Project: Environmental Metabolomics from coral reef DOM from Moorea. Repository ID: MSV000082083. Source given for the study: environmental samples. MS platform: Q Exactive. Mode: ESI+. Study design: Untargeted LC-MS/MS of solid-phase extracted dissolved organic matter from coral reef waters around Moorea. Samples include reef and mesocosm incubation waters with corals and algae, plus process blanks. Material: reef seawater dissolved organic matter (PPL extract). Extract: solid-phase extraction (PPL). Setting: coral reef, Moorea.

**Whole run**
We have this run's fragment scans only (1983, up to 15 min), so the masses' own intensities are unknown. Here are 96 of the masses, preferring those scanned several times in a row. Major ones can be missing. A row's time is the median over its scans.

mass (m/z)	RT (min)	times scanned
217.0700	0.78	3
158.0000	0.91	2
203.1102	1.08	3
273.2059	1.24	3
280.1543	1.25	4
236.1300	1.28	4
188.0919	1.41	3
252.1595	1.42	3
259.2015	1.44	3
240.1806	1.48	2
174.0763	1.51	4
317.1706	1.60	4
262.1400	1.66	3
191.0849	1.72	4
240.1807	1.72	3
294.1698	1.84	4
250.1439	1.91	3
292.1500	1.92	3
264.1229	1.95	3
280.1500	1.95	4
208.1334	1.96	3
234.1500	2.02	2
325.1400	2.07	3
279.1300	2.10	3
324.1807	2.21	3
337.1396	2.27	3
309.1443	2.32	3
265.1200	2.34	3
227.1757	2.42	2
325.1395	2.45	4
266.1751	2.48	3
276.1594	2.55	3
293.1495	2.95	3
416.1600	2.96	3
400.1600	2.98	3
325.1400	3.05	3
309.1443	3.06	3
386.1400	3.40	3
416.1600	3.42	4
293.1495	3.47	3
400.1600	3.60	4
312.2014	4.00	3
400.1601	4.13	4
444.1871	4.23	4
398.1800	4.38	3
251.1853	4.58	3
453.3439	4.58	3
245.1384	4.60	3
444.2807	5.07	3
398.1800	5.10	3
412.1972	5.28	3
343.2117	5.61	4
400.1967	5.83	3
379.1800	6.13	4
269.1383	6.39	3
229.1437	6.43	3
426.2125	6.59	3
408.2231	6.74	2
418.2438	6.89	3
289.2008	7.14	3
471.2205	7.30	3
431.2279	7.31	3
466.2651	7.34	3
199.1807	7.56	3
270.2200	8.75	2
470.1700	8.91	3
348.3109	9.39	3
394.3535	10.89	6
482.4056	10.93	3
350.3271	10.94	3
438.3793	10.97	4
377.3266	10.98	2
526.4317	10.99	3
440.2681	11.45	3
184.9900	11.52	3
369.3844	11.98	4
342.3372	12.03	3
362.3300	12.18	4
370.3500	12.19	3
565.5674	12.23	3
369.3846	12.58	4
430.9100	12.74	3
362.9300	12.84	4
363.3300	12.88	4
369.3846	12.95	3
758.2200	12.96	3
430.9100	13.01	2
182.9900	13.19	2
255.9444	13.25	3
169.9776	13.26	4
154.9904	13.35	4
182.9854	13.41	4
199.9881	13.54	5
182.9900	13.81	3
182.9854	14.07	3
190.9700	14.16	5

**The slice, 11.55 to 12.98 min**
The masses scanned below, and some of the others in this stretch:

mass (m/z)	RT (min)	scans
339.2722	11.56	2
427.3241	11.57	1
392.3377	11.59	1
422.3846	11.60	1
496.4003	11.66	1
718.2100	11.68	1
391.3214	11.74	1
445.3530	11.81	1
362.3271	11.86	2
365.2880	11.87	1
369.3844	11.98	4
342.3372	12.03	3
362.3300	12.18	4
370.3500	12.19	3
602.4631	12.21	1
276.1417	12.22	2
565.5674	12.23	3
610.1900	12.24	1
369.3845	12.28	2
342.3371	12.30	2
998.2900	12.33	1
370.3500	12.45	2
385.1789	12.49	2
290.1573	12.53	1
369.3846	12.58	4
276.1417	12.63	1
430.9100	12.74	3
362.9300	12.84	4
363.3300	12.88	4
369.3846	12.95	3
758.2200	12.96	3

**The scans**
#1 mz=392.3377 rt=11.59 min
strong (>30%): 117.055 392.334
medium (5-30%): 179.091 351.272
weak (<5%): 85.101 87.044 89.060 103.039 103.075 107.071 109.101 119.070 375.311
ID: Likely formula C21H42O5 ([M+NH4]+, ion C21H46NO5+).
Fragment ions: m/z 392.334 C21H46NO5+ (precursor); m/z 179.091 C7H15O5+; m/z 117.055 C5H9O3+; m/z 107.071 C4H11O3+; m/z 87.044 C4H7O2+
Structure candidates for C21H42O5 [M+NH4]+, most likely first: CCCCCCCCCCCCCCOCCOCCOCC(=O)OC (in silico): 0.17; none of these: 0.83

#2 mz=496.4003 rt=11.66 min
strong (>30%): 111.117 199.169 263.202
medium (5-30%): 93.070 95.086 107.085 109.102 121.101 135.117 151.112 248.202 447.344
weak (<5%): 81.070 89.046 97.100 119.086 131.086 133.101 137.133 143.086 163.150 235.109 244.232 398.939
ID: Likely formula C29H50O5 ([M+NH4]+, ion C29H54NO5+).
Fragment ions: m/z 199.169 C12H23O2+; m/z 151.112 C10H15O+; m/z 143.086 C11H11+; m/z 135.117 C10H15+; m/z 133.101 C10H13+; m/z 131.086 C10H11+; m/z 121.101 C9H13+; m/z 119.086 C9H11+; m/z 111.117 C8H15+; m/z 109.102 C8H13+; m/z 107.085 C8H11+; m/z 95.086 C7H11+; m/z 93.070 C7H9+

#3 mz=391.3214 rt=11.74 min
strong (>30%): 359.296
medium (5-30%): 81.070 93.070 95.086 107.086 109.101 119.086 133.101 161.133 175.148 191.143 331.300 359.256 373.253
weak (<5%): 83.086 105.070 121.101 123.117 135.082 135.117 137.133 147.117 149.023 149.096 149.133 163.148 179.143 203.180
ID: Composition C25H43O3+; not identified further.
Fragment ions: m/z 359.296 C24H39O2+ (loss of CH4O); m/z 331.300 C23H39O+ (loss of C2H4O2); m/z 191.143 C13H19O+; m/z 175.148 C13H19+; m/z 161.133 C12H17+; m/z 133.101 C10H13+; m/z 119.086 C9H11+; m/z 109.101 C8H13+; m/z 107.086 C8H11+; m/z 95.086 C7H11+; m/z 93.070 C7H9+; m/z 81.070 C6H9+

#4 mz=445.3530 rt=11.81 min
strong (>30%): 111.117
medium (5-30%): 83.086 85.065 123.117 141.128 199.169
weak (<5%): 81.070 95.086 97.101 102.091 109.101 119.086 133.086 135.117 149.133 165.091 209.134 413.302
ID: Tentative composition C25H49O6+. This ion alone may not settle the call.
Fragment ions: m/z 199.169 C12H23O2+; m/z 141.128 C9H17O+; m/z 123.117 C9H15+; m/z 111.117 C8H15+; m/z 109.101 C8H13+; m/z 85.065 C5H9O+; m/z 83.086 C6H11+

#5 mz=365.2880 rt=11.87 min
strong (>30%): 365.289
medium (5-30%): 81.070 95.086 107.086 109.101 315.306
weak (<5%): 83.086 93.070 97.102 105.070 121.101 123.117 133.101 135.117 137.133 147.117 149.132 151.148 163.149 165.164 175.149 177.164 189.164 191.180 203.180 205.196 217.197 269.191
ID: Low-mass fragments fit 165.164 C12H21+, 163.149 C12H19+, 151.148 C11H19+, 149.132 C11H17+, 147.117 C11H15+, 133.101 C10H13+, 123.117 C9H15+, 121.101 C9H13+, 109.101 C8H13+, 107.086 C8H11+, 105.070 C8H9+, 97.102 C7H13+, 95.086 C7H11+, 93.070 C7H9+, 83.086 C6H11+, 81.070 C6H9+.

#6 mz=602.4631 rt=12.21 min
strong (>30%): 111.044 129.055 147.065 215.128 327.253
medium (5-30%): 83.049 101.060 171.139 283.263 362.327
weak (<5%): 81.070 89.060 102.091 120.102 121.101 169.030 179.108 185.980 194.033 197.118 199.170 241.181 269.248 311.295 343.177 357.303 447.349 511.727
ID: Likely formula C33H60O8 ([M+NH4]+, ion C33H64NO8+).
Fragment ions: m/z 362.327 C20H44NO4+; m/z 327.253 C19H35O4+; m/z 283.263 C18H35O2+; m/z 269.248 C17H33O2+; m/z 215.128 C11H19O4+; m/z 171.139 C10H19O2+; m/z 147.065 C6H11O4+; m/z 129.055 C6H9O3+; m/z 111.044 C6H7O2+; m/z 101.060 C5H9O2+; m/z 83.049 C5H7O+
Structure candidates for C33H60O8 [M+NH4]+, most likely first: CCCCC(CC)COC(=O)CCCCC(=O)OCC(C)(C)COC(=O)CCCCC(=O)OCC(CC)CCCC (in silico): 0.11; none of these: 0.89

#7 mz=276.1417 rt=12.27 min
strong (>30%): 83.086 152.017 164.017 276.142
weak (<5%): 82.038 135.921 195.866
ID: Level 4: C16H21NOS | [M+H]+.
Fragment ions: m/z 276.142 C16H22NOS+ (precursor); m/z 164.017 C8H6NOS+; m/z 152.017 C7H6NOS+; m/z 83.086 C6H11+

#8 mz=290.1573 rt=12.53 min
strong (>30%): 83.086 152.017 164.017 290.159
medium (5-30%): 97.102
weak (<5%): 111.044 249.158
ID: Likely formula C17H23NOS ([M+H]+, ion C17H24NOS+).
Fragment ions: m/z 290.159 C17H24NOS+ (precursor); m/z 164.017 C8H6NOS+; m/z 152.017 C7H6NOS+; m/z 97.102 C7H13+; m/z 83.086 C6H11+

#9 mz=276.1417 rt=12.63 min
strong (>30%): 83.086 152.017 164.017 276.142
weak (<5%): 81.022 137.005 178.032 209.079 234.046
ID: Level 4: C16H21NOS | [M+H]+.
Fragment ions: m/z 276.142 C16H22NOS+ (precursor); m/z 164.017 C8H6NOS+; m/z 152.017 C7H6NOS+; m/z 83.086 C6H11+

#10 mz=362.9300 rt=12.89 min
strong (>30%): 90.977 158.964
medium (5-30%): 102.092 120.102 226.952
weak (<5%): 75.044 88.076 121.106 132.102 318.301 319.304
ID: Likely salt cluster ion.

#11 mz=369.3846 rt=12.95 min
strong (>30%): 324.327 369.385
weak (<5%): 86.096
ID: Likely Stearamidopropyl dimethylamine, CCCCCCCCCCCCCCCCCC(=O)NCCCN(C)C or a close isomer (C23H48N2O, [M+H]+). Class: Fatty Acyls.
Fragment ions: m/z 369.385 C23H49N2O+ (precursor); m/z 324.327 C21H42NO+ (loss of C2H7N)

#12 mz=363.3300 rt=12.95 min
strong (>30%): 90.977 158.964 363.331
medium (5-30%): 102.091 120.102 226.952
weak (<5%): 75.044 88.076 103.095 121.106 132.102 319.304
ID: Tentative composition C20H44NO4+. What was isolated is the M+1 isotope of that ion.

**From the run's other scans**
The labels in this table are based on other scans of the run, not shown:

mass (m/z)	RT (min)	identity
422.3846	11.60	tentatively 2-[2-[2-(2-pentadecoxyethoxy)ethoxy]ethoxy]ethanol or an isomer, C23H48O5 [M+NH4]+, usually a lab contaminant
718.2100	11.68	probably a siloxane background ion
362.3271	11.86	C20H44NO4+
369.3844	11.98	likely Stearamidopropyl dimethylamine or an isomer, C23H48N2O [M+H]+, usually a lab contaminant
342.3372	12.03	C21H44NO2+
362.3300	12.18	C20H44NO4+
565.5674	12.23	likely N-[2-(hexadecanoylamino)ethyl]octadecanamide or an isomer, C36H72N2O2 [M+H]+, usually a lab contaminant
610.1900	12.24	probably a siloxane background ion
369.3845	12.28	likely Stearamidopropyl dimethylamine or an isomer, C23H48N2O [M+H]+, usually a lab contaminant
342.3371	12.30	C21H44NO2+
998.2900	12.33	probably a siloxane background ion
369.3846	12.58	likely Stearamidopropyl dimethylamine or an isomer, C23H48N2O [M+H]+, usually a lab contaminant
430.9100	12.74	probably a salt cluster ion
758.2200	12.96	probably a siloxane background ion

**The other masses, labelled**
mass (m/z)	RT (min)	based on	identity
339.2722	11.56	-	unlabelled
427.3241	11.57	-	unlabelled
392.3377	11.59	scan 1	probably C21H42O5 [M+NH4]+, in a PEG-type series, so probably a contaminant
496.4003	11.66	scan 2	probably C29H50O5 [M+NH4]+
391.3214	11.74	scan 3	C25H43O3+
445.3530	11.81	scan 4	tentatively C25H49O6+
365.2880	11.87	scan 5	unlabelled
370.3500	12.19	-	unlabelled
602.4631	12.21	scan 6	probably C33H60O8 [M+NH4]+
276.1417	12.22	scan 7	probably C16H21NOS [M+H]+
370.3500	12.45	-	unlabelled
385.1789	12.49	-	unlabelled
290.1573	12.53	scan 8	probably C17H23NOS [M+H]+
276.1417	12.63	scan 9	probably C16H21NOS [M+H]+
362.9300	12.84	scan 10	probably a salt cluster ion
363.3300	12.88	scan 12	perhaps an isotope peak of C20H44NO4+
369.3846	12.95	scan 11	likely Stearamidopropyl dimethylamine or an isomer, C23H48N2O [M+H]+, usually a lab contaminant